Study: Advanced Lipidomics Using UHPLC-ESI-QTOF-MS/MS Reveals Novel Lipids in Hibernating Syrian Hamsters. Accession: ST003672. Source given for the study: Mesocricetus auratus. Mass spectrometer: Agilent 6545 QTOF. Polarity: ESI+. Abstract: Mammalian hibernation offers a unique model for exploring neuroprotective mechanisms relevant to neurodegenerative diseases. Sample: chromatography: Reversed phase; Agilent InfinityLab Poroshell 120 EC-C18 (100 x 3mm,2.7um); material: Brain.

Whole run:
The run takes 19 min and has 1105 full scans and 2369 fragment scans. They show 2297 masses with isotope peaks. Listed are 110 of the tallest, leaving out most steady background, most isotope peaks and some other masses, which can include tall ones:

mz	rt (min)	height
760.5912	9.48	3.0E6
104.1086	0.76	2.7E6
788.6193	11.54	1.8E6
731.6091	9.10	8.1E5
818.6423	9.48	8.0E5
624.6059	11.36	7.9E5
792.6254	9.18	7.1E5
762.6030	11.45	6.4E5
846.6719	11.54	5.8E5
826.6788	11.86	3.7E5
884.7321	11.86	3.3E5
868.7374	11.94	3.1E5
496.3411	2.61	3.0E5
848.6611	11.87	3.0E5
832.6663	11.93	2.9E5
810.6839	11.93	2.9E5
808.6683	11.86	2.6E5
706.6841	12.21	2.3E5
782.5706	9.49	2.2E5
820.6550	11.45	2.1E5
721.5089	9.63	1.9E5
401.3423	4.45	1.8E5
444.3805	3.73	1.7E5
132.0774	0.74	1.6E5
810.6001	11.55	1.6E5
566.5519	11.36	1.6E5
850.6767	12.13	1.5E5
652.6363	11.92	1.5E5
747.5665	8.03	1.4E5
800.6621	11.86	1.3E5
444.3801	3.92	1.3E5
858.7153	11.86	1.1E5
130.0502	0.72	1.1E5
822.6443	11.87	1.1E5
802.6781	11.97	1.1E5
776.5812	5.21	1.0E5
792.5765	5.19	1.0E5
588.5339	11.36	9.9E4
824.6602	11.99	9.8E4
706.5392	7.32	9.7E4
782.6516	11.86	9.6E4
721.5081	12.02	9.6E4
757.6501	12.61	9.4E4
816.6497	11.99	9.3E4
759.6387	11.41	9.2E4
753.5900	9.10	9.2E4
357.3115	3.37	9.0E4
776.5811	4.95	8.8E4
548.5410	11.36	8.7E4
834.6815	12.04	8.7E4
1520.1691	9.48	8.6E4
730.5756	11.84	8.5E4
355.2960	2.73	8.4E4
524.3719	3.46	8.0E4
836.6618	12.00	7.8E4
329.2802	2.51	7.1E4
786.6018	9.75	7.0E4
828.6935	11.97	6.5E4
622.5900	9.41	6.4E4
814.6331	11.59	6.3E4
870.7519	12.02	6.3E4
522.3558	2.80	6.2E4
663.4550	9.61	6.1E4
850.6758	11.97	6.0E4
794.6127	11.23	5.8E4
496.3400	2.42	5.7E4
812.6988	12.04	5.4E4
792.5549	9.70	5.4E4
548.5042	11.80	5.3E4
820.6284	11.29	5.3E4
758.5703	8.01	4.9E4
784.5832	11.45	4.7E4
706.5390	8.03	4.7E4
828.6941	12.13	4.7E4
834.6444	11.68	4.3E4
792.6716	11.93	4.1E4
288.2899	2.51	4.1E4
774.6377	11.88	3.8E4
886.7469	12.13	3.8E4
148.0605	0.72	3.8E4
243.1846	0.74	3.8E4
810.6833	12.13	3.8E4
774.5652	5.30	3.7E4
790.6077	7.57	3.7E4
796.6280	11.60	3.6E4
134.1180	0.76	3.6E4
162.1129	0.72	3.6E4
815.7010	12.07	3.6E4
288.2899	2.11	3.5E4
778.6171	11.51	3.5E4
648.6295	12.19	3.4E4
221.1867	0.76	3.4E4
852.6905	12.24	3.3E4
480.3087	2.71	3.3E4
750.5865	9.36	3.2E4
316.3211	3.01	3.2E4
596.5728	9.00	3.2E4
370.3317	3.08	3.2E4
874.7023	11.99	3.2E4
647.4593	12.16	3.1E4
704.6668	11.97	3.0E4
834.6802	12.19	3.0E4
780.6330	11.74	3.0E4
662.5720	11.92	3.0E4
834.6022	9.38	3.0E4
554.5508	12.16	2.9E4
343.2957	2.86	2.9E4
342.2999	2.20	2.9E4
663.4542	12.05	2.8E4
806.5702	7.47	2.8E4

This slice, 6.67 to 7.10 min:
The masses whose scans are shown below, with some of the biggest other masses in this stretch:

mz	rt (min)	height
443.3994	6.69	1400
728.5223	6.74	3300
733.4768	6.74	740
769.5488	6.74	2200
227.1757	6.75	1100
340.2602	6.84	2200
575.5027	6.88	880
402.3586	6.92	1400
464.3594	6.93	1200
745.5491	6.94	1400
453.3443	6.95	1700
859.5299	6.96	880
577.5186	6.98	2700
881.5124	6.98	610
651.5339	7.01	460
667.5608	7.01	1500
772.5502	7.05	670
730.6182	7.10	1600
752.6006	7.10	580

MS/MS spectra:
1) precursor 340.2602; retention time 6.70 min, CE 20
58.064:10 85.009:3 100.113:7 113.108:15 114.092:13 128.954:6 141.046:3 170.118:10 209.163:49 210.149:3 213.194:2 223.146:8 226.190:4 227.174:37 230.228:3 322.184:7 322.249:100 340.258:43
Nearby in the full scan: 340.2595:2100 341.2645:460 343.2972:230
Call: Ion formula probably C18H34N3O3+. This spectrum alone may not be enough to confirm it. Estimated probability 0.73.
Chance of each structure for C18H33N3O3 [M+H]+:
- O=C1CCCCCNC(=O)CCCCCNC(=O)CCCCCN1 (38%)
- none of these (62%)
Assigned peaks:
- 58.064: C3H8N+
- 113.108: C6H13N2+
- 114.092: C6H12NO+
- 170.118: C9H16NO2+
- 227.174: C12H23N2O2+
- 322.249: C18H32N3O2+ (loss of H2O)
- 340.258: C18H34N3O3+ (precursor)

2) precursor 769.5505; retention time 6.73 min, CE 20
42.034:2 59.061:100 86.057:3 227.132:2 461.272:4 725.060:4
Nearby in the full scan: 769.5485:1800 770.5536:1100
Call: Ion formula probably C42H78N2O8P+. This ion alone may not settle the call. Estimated probability 0.72.
Assigned peaks:
- 59.061: C2H7N2+

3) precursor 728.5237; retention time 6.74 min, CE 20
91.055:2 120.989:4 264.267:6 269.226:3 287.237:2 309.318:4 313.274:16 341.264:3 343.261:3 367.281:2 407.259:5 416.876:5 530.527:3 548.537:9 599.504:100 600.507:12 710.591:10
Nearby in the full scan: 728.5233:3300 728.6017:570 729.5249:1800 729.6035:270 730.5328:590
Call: Likely CCC=CCC=CCC=CCC=CCCCCCCC(=O)OC(COC(=O)CCCCCCCCCCCCCCC)COP(=O)(O)OC or a close isomer (C40H71O8P, [M+NH4]+). Estimated probability 0.76.
Assigned peaks:
- 313.274: C19H37O3+
- 599.504: C39H67O4+

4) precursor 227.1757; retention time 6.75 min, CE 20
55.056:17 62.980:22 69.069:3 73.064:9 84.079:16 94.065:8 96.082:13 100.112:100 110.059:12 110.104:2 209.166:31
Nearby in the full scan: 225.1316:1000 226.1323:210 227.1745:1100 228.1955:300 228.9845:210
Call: Ion formula probably C12H23N2O2+. A better scan would help confirm this. Estimated probability 0.72.
Assigned peaks:
- 73.064: C4H9O+
- 94.065: C6H8N+
- 100.112: C6H14N+
- 110.059: C6H8NO+

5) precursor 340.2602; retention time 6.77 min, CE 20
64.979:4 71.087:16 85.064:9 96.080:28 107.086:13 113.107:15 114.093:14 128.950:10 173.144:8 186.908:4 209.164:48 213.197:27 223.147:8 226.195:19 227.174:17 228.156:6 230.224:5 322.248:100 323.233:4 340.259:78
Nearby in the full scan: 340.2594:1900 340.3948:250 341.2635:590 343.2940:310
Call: Ion formula probably C18H34N3O3+. This spectrum alone may not be enough to confirm it. Estimated probability 0.76.
Chance of each structure for C18H33N3O3 [M+H]+:
- O=C1CCCCCNC(=O)CCCCCNC(=O)CCCCCN1 (43%)
- none of these (57%)
Assigned peaks:
- 85.064: C5H9O+
- 96.080: C6H10N+
- 107.086: C8H11+
- 113.107: C6H13N2+
- 209.164: C12H21N2O+
- 322.248: C18H32N3O2+ (loss of H2O)
- 323.233: C18H31N2O3+ (loss of NH3)
- 340.259: C18H34N3O3+ (precursor)

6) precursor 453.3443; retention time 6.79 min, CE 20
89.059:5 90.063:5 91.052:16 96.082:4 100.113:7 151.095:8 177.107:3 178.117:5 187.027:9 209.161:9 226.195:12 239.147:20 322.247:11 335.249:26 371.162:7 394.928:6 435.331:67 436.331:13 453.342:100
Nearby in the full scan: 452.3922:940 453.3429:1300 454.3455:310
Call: Losses from the precursor: H2O to 435.331. By mass alone: 89.059 C4H9O2+. Formula candidates: C24H45N4O4+, score 0.23. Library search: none.

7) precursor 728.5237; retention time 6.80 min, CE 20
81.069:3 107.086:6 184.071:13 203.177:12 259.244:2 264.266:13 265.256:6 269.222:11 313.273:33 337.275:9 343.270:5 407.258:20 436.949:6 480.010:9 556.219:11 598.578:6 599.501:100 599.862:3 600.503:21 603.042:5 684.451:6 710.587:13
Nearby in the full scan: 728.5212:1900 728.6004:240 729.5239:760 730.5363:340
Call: Likely CCC=CCC=CCC=CCC=CCCCCCCC(=O)OC(COC(=O)CCCCCCCCCCCCCCC)COP(=O)(O)OC or a close isomer (C40H71O8P, [M+NH4]+). A better scan would help confirm this. Estimated probability 0.74.
Assigned peaks:
- 107.086: C8H11+
- 313.273: C19H37O3+
- 337.275: C21H37O3+
- 407.258: C23H38NO3P+•
- 599.501: C39H67O4+

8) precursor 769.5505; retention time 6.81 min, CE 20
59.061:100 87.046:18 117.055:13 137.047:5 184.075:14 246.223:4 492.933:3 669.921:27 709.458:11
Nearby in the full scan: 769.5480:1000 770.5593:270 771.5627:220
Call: Ion formula probably C42H78N2O8P+. This ion alone may not settle the call. Estimated probability 0.76.
Assigned peaks:
- 59.061: C2H7N2+
- 117.055: C5H9O3+
- 184.075: C12H10NO+

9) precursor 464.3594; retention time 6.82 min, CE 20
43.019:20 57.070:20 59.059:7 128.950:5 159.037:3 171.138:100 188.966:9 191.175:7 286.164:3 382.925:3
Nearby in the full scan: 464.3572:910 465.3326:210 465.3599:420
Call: Ion formula probably C24H50NO7+. This spectrum alone may not be enough to confirm it. Estimated probability 0.79.
Chance of each structure for C24H46O7 [M+NH4]+:
- Tetraethylene glycol di(2-ethylhexanoate), CCCCC(CC)C(=O)OCCOCCOCCOCCOC(=O)C(CC)CCCC (48%)
- 2-[2-[2-(2-octanoyloxyethoxy)ethoxy]ethoxy]ethyl octanoate, CCCCCCCC(=O)OCCOCCOCCOCCOC(=O)CCCCCCC (3%)
- none of these (49%)
Assigned peaks:
- 57.070: C4H9+
- 171.138: C10H19O2+

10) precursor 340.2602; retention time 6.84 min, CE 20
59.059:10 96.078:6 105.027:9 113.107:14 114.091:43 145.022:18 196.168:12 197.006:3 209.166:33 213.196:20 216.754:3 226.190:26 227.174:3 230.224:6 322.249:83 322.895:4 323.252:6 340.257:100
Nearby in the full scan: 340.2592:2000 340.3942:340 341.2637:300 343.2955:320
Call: Losses from the precursor: H2O to 322.249. By mass alone: 114.091 C6H12NO+, 113.107 C6H13N2+. No confident formula. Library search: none.

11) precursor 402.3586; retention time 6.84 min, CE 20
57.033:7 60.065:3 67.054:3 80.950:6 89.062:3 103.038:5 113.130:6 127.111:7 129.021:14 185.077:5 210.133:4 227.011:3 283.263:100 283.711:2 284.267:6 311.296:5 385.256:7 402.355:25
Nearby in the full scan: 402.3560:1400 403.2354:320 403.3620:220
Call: Formula candidates: C23H48NO4+, score 0.67. Assuming C23H48NO4+: assigned product ions: 283.263 C18H35O2+, 127.111 C8H15O+, 103.038 C4H7O3+, 57.033 C3H5O+. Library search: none.

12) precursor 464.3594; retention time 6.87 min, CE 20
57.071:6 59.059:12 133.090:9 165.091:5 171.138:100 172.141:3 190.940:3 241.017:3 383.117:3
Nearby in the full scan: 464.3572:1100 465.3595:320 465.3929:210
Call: Ion formula probably C24H50NO7+. This spectrum alone may not be enough to confirm it. Estimated probability 0.81.
Chance of each structure for C24H46O7 [M+NH4]+:
- Tetraethylene glycol di(2-ethylhexanoate), CCCCC(CC)C(=O)OCCOCCOCCOCCOC(=O)C(CC)CCCC (48%)
- 2-[2-[2-(2-octanoyloxyethoxy)ethoxy]ethoxy]ethyl octanoate, CCCCCCCC(=O)OCCOCCOCCOCCOC(=O)CCCCCCC (3%)
- none of these (49%)
Assigned peaks:
- 165.091: C10H13O2+
- 171.138: C10H19O2+

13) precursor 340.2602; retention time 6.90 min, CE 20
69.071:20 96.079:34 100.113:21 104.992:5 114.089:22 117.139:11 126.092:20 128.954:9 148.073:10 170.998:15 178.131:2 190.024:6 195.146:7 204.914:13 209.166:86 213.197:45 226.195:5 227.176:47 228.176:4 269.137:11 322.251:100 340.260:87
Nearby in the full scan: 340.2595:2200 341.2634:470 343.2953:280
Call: Ion formula probably C18H34N3O3+. This spectrum alone may not be enough to confirm it.

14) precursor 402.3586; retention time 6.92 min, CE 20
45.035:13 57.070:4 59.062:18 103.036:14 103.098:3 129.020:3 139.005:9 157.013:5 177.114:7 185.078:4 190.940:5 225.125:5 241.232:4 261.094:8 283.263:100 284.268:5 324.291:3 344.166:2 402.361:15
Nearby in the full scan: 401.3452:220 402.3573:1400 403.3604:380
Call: Ion formula probably C23H48NO4+. This spectrum alone may not be enough to confirm it. Estimated probability 0.68.
Chance of each structure for C23H48NO4 [M]+:
- 2-hexadecanoyloxyethyl-bis(2-hydroxyethyl)-methylazanium, CCCCCCCCCCCCCCCC(=O)OCC[N+](C)(CCO)CCO (43%)
- none of these (57%)
Assigned peaks:
- 57.070: C4H9+
- 283.263: C18H35O2+
- 402.361: C23H48NO4+ (precursor)

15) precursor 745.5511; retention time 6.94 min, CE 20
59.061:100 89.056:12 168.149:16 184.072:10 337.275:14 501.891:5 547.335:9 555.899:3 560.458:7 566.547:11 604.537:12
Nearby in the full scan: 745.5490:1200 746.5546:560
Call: Ion formula probably C40H78N2O8P+.

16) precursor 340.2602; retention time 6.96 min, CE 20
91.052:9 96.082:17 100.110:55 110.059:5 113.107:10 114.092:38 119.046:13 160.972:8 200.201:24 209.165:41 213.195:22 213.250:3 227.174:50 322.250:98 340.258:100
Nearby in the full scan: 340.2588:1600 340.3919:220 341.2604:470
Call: Ion formula probably C18H34N3O3+. This spectrum alone may not be enough to confirm it. Estimated probability 0.77.
Chance of each structure for C18H33N3O3 [M+H]+:
- O=C1CCCCCNC(=O)CCCCCNC(=O)CCCCCN1 (43%)
- none of these (57%)
Assigned peaks:
- 96.082: C6H10N+
- 110.059: C6H8NO+
- 113.107: C6H13N2+
- 200.201: C12H26NO+
- 209.165: C12H21N2O+
- 213.195: C12H25N2O+
- 322.250: C18H32N3O2+ (loss of H2O)
- 340.258: C18H34N3O3+ (precursor)

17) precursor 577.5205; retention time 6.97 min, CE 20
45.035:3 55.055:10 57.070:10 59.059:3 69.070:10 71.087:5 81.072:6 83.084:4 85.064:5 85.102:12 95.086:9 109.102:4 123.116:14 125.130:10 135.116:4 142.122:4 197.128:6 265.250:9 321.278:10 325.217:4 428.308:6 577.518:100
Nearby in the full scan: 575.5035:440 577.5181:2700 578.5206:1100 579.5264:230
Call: Composition C37H69O4+; not identified further.

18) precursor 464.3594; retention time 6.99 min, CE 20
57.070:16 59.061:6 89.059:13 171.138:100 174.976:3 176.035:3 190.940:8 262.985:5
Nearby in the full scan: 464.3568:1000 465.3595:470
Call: [M+NH4]+ of C24H46O7; best candidate, uncertain: Tetraethylene glycol di(2-ethylhexanoate), CCCCC(CC)C(=O)OCCOCCOCCOCCOC(=O)C(CC)CCCC. A better scan would help confirm this. Estimated probability 0.59.
Chance of each structure for C24H46O7 [M+NH4]+:
- Tetraethylene glycol di(2-ethylhexanoate), CCCCC(CC)C(=O)OCCOCCOCCOCCOC(=O)C(CC)CCCC (59%)
- 2-[2-[2-(2-octanoyloxyethoxy)ethoxy]ethoxy]ethyl octanoate, CCCCCCCC(=O)OCCOCCOCCOCCOC(=O)CCCCCCC (3%)
- CC(C)CCCCC(=O)OCCOCCOCCOCCOC(=O)CCCCC(C)C (3%)
- none of these (35%)
Assigned peaks:
- 57.070: C4H9+
- 171.138: C10H19O2+

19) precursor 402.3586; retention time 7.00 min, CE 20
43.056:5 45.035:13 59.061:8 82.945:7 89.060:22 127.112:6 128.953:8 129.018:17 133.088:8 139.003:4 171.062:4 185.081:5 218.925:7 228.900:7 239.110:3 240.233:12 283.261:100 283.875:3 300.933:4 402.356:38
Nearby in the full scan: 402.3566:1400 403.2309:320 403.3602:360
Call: Ion formula probably C23H48NO4+. This spectrum alone may not be enough to confirm it.

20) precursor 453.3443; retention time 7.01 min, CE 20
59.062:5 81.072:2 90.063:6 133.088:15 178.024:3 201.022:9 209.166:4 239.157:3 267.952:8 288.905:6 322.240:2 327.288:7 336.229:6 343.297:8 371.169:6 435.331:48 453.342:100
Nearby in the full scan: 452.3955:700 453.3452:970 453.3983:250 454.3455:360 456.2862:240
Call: Losses from the precursor: H2O to 435.331. Formula candidates: C24H45N4O4+, score 0.76. If right, neutral C24H44N4O4, [M+H]+. Assuming C24H45N4O4+: peaks explained: 435.331 C24H43N4O3+, 327.288 C20H39O3+, 178.024 C7H4N3O3+. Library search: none.

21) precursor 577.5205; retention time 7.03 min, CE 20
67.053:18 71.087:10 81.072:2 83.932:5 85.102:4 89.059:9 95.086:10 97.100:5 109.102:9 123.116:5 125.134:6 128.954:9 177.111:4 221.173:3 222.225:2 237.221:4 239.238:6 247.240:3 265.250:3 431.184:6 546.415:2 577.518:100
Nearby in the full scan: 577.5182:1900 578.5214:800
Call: Composition C37H69O4+; not identified further.

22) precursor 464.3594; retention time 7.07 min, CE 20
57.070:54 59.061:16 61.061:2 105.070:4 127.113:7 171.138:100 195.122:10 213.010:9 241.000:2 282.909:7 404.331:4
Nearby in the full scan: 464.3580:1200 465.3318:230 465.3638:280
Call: Likely Tetraethylene glycol di(2-ethylhexanoate), CCCCC(CC)C(=O)OCCOCCOCCOCCOC(=O)C(CC)CCCC or a close isomer (C24H46O7, [M+NH4]+). Estimated probability 0.81.
Chance of each structure for C24H46O7 [M+NH4]+:
- Tetraethylene glycol di(2-ethylhexanoate), CCCCC(CC)C(=O)OCCOCCOCCOCCOC(=O)C(CC)CCCC (36%)
- 2-[2-[2-(2-octanoyloxyethoxy)ethoxy]ethoxy]ethyl octanoate, CCCCCCCC(=O)OCCOCCOCCOCCOC(=O)CCCCCCC (4%)
- CC(C)CCCCC(=O)OCCOCCOCCOCCOC(=O)CCCCC(C)C (3%)
- CCCCCCCC(=O)OCCOCCOCCOCCOC(=O)C(CC)CCCC (3%)
- none of these (54%)
Assigned peaks:
- 57.070: C4H9+
- 105.070: C8H9+
- 171.138: C10H19O2+
- 195.122: C8H19O5+

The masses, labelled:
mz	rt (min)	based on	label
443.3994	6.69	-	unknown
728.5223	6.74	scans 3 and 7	likely CCC=CCC=CCC=CCC=CCCCCCCC(=O)OC(COC(=O)CCCCCCCCCCCCCCC)COP(=O)(O)OC or an isomer, C40H71O8P [M+NH4]+
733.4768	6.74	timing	probably [M+Na]+ of the molecule that gives 728.5223 (C40H71O8P)
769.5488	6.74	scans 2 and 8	tentatively C42H78N2O8P+
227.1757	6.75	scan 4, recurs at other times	tentatively C12H23N2O2+ (perhaps background, or a peak's tail)
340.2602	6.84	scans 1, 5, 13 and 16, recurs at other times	tentatively C18H34N3O3+ (perhaps background, or a peak's tail)
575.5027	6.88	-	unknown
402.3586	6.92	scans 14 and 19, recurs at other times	tentatively C23H48NO4+ (perhaps background, or a peak's tail)
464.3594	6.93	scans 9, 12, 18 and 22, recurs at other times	likely Tetraethylene glycol di(2-ethylhexanoate) or an isomer, C24H46O7 [M+NH4]+, usually a lab contaminant (perhaps background, or a peak's tail)
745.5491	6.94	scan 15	tentatively C40H78N2O8P+
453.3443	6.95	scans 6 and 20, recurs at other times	unknown (perhaps background, or a peak's tail)
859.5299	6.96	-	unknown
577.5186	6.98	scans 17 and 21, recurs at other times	probably C37H69O4+ (perhaps background, or a peak's tail)
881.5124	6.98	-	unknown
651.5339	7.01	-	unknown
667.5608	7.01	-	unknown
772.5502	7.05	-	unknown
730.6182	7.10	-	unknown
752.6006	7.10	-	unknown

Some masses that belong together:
- At 6.74 min, 2 masses probably come from one molecule, likely CCC=CCC=CCC=CCC=CCCCCCCC(=O)OC(COC(=O)CCCCCCCCCCCCCCC)COP(=O)(O)OC or an isomer (C40H71O8P): 728.5223 [M+NH4]+ and 733.4768 [M+Na]+.